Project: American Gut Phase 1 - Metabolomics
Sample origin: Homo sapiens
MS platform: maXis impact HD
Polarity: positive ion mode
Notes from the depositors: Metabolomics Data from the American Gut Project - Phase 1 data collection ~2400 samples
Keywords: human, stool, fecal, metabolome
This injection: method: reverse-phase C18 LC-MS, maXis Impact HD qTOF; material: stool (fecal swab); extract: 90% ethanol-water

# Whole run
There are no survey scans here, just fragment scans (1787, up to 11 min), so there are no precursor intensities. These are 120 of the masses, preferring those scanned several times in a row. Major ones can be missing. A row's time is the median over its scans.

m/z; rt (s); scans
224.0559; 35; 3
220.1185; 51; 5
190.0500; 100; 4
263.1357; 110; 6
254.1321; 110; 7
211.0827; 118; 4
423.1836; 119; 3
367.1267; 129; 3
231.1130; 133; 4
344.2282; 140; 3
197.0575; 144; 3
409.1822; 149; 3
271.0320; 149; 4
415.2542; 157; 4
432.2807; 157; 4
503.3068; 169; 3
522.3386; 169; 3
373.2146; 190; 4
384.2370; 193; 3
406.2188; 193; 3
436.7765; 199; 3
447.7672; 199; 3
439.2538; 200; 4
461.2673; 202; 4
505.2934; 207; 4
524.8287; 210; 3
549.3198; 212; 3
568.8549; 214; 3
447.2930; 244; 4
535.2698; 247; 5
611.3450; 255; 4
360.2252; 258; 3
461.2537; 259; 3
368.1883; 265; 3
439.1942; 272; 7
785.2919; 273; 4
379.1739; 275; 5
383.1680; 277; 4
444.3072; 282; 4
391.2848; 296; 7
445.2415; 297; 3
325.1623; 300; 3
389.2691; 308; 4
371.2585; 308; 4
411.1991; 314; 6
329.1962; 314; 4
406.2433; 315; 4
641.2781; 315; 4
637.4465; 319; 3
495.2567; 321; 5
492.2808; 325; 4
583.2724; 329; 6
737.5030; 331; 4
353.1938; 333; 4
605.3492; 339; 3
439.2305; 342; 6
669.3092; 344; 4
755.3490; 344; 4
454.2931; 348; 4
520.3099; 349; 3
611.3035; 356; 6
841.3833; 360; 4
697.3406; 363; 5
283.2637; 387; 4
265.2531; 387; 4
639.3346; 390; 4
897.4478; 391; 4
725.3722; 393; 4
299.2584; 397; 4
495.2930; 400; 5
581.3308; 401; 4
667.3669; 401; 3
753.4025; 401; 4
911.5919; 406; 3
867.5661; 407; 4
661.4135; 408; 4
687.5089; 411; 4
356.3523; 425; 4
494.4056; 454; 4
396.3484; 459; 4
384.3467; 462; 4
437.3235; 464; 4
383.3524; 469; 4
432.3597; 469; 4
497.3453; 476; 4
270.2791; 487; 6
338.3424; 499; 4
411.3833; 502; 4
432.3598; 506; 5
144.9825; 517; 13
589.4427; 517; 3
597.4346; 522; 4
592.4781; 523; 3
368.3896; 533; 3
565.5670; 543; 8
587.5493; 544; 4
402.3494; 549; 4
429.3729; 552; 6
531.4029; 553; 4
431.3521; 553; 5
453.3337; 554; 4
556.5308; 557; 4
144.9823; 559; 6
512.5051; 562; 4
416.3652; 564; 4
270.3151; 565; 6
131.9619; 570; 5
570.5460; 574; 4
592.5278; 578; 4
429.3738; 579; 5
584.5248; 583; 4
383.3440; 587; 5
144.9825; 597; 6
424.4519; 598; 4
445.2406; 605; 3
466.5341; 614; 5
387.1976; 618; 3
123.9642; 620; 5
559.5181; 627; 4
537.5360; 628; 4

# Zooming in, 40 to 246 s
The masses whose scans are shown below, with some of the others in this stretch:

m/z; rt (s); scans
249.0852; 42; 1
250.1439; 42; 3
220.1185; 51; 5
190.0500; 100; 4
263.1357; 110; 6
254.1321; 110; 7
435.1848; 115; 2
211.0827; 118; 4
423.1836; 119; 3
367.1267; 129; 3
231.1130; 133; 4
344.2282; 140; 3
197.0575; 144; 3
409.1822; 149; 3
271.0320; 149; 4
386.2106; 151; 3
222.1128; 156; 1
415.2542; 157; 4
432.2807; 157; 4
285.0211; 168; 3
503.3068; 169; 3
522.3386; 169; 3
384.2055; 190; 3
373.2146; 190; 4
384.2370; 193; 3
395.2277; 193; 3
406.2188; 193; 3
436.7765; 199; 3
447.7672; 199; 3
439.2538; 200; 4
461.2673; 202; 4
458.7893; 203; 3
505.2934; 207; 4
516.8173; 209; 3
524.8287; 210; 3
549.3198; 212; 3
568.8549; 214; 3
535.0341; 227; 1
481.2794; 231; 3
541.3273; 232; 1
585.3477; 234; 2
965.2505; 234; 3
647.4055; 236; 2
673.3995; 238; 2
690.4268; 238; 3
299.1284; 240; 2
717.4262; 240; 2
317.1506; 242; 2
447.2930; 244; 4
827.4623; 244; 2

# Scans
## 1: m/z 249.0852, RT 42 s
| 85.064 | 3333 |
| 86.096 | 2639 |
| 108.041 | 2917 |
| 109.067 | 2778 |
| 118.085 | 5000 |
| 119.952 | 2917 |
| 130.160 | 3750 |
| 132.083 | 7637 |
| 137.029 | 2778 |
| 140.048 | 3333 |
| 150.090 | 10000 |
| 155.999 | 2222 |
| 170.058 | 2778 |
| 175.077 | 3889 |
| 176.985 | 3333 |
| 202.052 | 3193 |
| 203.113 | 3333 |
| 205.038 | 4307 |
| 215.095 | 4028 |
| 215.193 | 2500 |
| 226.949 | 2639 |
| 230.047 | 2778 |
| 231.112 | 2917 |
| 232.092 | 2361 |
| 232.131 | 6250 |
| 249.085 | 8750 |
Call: Ion formula probably C10H14N2NaO4+. Another ion of the same compound would help confirm this. Much of the strong signal is not assigned to this ion.

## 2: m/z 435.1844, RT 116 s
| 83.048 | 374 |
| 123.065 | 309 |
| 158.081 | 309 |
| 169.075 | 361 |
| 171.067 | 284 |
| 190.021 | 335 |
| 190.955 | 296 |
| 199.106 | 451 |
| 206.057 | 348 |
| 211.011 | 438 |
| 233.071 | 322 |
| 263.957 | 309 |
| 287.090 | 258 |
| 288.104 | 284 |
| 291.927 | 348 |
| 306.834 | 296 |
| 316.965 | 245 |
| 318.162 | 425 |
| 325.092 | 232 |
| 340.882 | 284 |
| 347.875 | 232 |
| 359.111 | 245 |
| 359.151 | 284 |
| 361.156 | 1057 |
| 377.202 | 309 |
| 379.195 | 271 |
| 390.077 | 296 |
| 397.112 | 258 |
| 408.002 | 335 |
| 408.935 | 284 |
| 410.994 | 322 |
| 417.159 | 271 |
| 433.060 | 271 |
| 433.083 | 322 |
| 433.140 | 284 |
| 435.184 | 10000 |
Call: Small ions: 171.067 C9H7N4+, 158.081 C7H12NO3+, 123.065 C4H11O4+. Formula: undetermined. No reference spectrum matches.

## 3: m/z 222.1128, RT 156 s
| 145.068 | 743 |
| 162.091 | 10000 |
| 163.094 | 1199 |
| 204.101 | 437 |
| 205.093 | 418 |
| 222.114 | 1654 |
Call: Ion formula probably C12H16NO3+. Another ion of the same compound would help confirm this.
Peaks: m/z 222.114 C12H16NO3+ precursor; m/z 204.101 C12H14NO2+; m/z 162.091 C10H12NO+

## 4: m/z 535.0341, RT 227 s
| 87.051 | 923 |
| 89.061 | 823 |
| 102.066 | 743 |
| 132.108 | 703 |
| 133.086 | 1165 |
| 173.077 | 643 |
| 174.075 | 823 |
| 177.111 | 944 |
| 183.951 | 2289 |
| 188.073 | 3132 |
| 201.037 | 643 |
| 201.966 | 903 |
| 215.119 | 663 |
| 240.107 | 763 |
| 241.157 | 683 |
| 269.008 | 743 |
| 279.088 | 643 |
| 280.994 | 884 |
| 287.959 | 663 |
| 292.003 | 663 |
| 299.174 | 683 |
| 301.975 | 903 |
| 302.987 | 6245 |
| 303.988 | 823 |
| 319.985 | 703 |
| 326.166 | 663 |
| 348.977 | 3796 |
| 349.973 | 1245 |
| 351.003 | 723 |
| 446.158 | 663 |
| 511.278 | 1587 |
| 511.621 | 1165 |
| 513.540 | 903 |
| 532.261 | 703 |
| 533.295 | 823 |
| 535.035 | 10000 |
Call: Small ions: 133.086 C6H13O3+, 102.066 C3H8N3O+. Often a marker: 133.086 (polyethylene glycol unit); isomers are possible. Formula: undetermined. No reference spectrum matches.

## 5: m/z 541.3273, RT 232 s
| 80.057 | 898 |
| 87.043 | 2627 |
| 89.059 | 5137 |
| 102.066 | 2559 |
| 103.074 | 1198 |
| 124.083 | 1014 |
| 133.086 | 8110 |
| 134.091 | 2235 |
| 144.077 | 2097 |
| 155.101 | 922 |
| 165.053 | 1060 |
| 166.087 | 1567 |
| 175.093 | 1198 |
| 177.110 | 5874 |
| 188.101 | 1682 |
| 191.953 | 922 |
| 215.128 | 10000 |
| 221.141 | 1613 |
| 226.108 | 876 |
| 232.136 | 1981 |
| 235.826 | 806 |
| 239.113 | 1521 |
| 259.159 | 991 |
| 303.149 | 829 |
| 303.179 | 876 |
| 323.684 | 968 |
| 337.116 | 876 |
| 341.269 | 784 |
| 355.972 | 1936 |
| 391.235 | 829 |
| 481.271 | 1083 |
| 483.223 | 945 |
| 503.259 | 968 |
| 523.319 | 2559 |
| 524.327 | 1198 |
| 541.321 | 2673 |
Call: Small ions: 144.077 C5H10N3O2+, 133.086 C6H13O3+. Often a marker: 133.086 (polyethylene glycol unit); isomers are possible. Formula: undetermined. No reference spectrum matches.

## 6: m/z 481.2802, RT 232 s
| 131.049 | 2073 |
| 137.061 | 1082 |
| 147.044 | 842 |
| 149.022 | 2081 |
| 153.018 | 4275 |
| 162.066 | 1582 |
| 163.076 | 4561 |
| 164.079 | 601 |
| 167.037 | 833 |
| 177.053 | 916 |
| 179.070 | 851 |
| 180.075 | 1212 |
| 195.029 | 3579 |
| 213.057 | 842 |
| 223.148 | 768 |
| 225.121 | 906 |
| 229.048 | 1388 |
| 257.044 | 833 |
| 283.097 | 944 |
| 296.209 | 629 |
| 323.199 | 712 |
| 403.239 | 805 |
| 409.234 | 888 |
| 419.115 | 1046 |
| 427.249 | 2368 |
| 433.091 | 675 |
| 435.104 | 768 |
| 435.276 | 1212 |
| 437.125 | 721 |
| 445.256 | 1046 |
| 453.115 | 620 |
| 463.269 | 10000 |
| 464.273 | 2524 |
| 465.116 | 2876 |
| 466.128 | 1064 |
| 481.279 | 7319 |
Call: Ion C26H41O8+, likely [M+H]+ of C26H40O8; structure open. A better scan would help confirm this.
Peaks: m/z 481.279 C26H41O8+ precursor; m/z 463.269 C26H39O7+; m/z 435.276 C25H39O6+; m/z 427.249 C26H35O5+; m/z 257.044 C14H9O5+; m/z 223.148 C17H19+; m/z 195.029 C9H7O5+; m/z 163.076 C10H11O2+; m/z 153.018 C7H5O4+; m/z 147.044 C9H7O2+; m/z 137.061 C8H9O2+; m/z 131.049 C9H7O+

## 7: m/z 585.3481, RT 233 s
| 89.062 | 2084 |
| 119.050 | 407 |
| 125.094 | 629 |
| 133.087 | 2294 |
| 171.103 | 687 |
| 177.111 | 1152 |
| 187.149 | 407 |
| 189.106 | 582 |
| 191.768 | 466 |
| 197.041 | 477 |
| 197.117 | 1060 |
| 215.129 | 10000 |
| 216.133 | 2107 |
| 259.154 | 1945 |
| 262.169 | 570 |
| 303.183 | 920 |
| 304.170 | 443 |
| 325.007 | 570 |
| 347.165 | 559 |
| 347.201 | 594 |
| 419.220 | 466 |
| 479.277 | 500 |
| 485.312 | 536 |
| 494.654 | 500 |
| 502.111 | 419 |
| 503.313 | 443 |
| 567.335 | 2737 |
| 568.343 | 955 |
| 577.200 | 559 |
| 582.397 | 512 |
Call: Ion formula probably C27H53O13+. A better scan would help confirm this.
Peaks: m/z 485.312 C26H45O8+; m/z 259.154 C13H23O5+; m/z 215.129 C11H19O4+; m/z 197.117 C11H17O3+; m/z 187.149 C14H19+; m/z 119.050 C8H7O+
Candidates for C27H52O13 [M+H]+, with the chance of each: C#CCOCCOCCOCCOCCOCCOCCOCCOCCOCCOCCOCCOCCO, p=0.24; not listed, p=0.76

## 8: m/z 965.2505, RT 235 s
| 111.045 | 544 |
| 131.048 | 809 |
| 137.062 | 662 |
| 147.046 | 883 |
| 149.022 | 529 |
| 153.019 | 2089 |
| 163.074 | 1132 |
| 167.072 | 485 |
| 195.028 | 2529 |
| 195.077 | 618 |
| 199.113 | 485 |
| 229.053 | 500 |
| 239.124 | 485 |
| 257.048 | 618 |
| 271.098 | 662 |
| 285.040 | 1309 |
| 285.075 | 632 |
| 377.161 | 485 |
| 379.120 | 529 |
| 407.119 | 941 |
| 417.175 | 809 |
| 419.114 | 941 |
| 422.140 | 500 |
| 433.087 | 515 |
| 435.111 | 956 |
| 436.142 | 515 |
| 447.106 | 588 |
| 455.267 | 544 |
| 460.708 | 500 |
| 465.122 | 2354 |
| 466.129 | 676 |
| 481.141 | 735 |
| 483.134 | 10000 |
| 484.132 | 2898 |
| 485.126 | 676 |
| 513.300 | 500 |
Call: Ion formula probably C50H45O20+.

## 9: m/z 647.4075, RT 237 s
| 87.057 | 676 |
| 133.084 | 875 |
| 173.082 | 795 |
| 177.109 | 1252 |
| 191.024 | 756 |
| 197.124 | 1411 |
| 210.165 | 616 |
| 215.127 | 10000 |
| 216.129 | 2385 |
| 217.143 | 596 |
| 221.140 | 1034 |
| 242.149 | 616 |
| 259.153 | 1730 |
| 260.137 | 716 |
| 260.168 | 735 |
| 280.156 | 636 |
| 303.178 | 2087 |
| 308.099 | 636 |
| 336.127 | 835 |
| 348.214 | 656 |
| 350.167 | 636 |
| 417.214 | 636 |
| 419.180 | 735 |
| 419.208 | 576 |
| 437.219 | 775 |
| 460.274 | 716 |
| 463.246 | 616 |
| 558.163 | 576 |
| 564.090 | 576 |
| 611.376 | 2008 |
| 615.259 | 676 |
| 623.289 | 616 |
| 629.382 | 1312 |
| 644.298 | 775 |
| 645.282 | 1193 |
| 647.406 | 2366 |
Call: Small ions: 173.082 C9H9N4+. Formula: undetermined. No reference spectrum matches.

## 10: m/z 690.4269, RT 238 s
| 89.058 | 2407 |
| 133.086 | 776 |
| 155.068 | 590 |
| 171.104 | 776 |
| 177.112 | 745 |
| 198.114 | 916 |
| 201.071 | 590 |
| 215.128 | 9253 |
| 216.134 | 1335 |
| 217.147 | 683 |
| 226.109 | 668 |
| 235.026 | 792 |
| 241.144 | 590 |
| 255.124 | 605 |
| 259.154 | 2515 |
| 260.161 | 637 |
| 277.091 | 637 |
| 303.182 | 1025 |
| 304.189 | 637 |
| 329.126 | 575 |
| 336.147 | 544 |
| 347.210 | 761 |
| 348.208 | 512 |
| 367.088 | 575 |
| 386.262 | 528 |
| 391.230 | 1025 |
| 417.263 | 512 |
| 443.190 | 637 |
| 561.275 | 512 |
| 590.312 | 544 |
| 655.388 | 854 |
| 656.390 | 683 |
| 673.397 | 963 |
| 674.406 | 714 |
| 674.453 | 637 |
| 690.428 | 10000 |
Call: Ion C31H64NO15+, likely [M+NH4]+ of C31H60O15; structure open.
Peaks: m/z 690.428 C31H64NO15+ precursor; m/z 561.275 C23H45O15+; m/z 367.088 C13H19O12+; m/z 303.182 C15H27O6+; m/z 259.154 C13H23O5+; m/z 255.124 C13H19O5+; m/z 241.144 C13H21O4+; m/z 226.109 C11H16NO4+; m/z 215.128 C11H19O4+; m/z 201.071 C16H9+; m/z 198.114 C10H16NO3+; m/z 177.112 C8H17O4+; m/z 133.086 C6H13O3+
Candidates for C31H60O15 [M+NH4]+, with the chance of each: O=C(O)CCCCCCCC(=O)OCCOCCOCCOCCOCCOCCOCCOCCOCCOCCOCCO (in silico), p=0.19; not listed, p=0.81

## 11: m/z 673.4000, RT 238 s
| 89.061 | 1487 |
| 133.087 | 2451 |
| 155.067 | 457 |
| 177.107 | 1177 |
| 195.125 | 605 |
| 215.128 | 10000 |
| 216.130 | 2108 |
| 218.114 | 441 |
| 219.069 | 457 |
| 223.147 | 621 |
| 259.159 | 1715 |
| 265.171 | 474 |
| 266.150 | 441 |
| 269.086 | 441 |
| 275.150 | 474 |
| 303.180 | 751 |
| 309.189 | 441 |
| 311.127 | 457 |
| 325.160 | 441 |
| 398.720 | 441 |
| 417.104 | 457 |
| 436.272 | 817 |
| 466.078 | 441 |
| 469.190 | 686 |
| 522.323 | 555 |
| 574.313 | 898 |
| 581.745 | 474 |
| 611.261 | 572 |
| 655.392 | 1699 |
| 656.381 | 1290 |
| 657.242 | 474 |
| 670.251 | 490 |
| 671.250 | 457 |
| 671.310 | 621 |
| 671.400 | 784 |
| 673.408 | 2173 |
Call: Appears at about the same time as scan 10, and together they fit one molecule, C31H60O15, as [M+NH4]+ there and [M+H]+ here. The ion is then C31H61O15+.
Peaks: m/z 673.408 C31H61O15+ precursor; m/z 655.392 C31H59O14+; m/z 275.150 C13H23O6+; m/z 215.128 C11H19O4+; m/z 133.087 C6H13O3+
Candidates for C31H60O15 [M+H]+, with the chance of each: C#CCOCCOCCOCCOCCOCCOCCOCCOCCOCCOCCOCCOCCOCCOCCO, p=0.10; not listed, p=0.90

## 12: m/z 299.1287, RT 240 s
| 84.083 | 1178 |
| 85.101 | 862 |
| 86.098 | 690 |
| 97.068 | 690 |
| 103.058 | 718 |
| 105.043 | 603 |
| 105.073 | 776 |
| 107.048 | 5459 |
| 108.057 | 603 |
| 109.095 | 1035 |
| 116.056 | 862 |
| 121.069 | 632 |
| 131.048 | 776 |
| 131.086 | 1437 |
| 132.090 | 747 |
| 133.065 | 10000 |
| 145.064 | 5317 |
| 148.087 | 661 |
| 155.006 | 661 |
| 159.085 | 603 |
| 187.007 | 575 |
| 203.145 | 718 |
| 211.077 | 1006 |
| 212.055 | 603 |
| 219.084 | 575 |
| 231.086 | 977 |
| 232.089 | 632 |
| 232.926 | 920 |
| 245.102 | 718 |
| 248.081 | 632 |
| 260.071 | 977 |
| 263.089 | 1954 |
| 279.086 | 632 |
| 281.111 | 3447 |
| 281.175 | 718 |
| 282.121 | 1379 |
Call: Small ions: 131.086 C10H11+, 85.101 C6H13+. Formula: undetermined. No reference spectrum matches.

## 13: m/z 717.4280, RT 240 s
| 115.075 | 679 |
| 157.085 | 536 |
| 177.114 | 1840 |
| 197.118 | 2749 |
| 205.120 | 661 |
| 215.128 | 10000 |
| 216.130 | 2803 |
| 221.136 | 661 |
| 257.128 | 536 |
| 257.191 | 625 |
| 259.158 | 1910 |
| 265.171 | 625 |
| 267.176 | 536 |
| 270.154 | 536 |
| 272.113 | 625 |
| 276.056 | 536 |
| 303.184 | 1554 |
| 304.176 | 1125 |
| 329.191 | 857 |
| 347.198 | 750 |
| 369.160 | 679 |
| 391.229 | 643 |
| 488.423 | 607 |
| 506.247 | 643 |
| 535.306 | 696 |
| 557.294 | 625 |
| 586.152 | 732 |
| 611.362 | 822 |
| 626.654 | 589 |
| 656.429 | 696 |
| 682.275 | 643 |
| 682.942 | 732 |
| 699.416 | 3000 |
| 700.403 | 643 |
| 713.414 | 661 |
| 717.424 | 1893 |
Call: Ion formula probably C33H65O16+. A better scan would help confirm this.
Peaks: m/z 717.424 C33H65O16+ precursor; m/z 699.416 C33H63O15+; m/z 329.191 C24H25O+; m/z 267.176 C19H23O+; m/z 257.191 C18H25O+; m/z 215.128 C11H19O4+; m/z 197.118 C11H17O3+; m/z 115.075 C6H11O2+

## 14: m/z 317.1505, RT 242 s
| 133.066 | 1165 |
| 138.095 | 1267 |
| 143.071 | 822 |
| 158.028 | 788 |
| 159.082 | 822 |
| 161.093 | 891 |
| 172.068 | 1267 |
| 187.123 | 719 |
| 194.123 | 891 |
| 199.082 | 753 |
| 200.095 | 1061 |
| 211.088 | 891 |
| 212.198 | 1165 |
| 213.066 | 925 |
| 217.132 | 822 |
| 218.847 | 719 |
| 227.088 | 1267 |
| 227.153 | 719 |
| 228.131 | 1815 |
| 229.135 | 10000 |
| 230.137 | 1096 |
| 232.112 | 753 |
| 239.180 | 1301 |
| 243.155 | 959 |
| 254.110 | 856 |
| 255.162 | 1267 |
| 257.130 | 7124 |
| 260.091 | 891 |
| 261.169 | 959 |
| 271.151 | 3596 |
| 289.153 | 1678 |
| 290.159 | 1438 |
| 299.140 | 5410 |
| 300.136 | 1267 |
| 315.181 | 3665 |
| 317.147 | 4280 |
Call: The ion is C17H21N2O4+. A better scan would help confirm this.

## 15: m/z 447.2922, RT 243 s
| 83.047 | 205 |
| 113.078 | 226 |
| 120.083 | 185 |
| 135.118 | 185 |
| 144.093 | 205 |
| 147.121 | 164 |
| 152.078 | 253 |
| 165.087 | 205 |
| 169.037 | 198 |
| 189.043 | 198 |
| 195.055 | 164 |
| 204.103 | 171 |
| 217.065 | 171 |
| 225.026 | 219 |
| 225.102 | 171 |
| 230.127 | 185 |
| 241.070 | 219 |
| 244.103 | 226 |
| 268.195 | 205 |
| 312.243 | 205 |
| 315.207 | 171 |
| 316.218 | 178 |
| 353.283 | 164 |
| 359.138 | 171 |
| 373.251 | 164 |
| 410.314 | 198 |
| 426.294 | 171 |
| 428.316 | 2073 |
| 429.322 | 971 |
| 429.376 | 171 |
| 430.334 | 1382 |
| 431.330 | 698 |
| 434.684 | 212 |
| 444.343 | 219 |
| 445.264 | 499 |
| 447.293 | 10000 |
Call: Ion formula probably C21H44NaO8+. Another ion of the same compound would help confirm this.

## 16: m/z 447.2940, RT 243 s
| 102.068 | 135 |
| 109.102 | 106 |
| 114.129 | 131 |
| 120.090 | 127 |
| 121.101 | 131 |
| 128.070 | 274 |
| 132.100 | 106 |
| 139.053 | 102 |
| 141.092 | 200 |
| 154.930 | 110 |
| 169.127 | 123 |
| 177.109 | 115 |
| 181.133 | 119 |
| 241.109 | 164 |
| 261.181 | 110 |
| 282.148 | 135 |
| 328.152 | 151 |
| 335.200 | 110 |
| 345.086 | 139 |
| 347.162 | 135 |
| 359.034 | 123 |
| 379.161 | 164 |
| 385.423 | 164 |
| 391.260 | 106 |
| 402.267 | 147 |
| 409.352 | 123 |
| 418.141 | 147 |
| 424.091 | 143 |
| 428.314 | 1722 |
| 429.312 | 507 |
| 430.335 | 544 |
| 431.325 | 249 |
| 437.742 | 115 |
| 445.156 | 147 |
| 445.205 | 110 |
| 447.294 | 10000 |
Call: Ion formula probably C21H44NaO8+. Another ion of the same compound would help confirm this.

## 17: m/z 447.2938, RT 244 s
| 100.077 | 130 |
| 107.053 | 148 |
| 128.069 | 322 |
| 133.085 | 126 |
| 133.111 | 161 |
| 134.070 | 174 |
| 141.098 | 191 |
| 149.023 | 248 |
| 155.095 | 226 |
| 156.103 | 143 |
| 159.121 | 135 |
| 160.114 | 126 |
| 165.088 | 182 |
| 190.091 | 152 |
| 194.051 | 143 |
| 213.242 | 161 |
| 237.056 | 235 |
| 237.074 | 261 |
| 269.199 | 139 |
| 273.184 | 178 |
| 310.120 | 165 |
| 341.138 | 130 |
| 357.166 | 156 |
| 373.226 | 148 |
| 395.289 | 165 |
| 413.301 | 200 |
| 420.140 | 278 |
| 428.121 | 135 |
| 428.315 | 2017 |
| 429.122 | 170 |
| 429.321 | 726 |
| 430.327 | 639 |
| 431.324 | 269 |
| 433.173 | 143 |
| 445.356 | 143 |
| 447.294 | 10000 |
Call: Ion formula probably C21H44NaO8+. Another ion of the same compound would help confirm this.

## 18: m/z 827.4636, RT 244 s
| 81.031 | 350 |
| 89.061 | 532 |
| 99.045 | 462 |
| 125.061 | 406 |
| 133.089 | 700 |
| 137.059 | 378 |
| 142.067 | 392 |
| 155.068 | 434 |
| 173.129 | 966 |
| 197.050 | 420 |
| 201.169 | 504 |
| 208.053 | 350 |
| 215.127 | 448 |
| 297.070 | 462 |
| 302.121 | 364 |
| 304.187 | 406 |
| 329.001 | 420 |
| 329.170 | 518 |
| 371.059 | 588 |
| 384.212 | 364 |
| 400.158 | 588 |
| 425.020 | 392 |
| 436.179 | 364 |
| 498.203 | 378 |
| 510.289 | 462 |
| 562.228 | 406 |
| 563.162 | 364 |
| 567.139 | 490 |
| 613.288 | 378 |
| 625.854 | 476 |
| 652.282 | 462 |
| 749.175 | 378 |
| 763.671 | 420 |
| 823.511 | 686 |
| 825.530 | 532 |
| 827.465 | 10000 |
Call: Ion formula probably C37H72NaO18+. Another ion of the same compound would help confirm this.

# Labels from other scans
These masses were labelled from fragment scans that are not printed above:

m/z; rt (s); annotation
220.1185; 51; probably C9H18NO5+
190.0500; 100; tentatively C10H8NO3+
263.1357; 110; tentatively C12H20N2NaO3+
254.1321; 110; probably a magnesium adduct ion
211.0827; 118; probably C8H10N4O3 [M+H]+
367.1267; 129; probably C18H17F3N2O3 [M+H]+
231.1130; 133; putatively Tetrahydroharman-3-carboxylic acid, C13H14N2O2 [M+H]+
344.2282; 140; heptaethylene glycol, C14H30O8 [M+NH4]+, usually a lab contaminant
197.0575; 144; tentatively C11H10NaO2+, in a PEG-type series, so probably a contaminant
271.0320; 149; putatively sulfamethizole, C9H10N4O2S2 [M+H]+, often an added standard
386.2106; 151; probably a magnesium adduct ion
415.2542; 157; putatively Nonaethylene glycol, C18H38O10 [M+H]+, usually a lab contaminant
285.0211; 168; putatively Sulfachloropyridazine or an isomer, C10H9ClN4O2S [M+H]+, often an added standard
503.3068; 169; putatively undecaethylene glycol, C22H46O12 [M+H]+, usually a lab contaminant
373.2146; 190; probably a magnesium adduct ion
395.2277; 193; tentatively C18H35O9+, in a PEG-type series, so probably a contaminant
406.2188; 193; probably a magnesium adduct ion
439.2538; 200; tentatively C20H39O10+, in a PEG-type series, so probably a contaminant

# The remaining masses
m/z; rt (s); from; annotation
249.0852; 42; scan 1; tentatively C10H14N2NaO4+ (the spectrum may be mixed)
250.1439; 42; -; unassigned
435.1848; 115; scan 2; unassigned
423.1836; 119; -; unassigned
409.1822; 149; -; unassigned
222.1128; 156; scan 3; tentatively C12H16NO3+
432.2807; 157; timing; probably [M+NH4]+ of the molecule that gives 415.2542 (putatively Nonaethylene glycol), usually a lab contaminant
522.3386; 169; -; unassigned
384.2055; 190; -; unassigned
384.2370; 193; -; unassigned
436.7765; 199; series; probably an ethoxylated polymer, in a series with steps of C2H4O
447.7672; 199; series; probably an ethoxylated polymer, in a series with steps of C2H4O
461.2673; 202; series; probably an ethoxylated polymer, in a series with steps of C2H4O
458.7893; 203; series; probably an ethoxylated polymer, in a series with steps of C2H4O
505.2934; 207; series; probably an ethoxylated polymer, in a series with steps of C2H4O
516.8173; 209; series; probably an ethoxylated polymer, in a series with steps of C2H4O
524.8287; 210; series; probably an ethoxylated polymer, in a series with steps of C2H4O
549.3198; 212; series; probably an ethoxylated polymer, in a series with steps of C2H4O
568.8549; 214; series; probably an ethoxylated polymer, in a series with steps of C2H4O
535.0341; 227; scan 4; unassigned
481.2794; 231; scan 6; probably C26H40O8 [M+H]+
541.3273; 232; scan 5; unassigned
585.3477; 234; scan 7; tentatively C27H53O13+, in a PEG-type series, so probably a contaminant
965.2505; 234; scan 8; tentatively C50H45O20+
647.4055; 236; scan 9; unassigned
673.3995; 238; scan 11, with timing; probably [M+H]+ of the molecule that gives 690.4268 (C31H60O15)
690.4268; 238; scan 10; probably C31H60O15 [M+NH4]+
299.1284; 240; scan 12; unassigned
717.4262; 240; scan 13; tentatively C33H65O16+, in a PEG-type series, so probably a contaminant
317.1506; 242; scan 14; probably C17H21N2O4+
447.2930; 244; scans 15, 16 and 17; tentatively C21H44NaO8+
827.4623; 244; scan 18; tentatively C37H72NaO18+

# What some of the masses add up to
- At 157 s, 2 masses probably come from one molecule, putatively Nonaethylene glycol (C18H38O10), usually a lab contaminant: 415.2542 [M+H]+ and 432.2807 [M+NH4]+.
- At 238 s, 2 masses probably come from one molecule, C31H60O15: 690.4268 [M+NH4]+ and 673.3995 [M+H]+.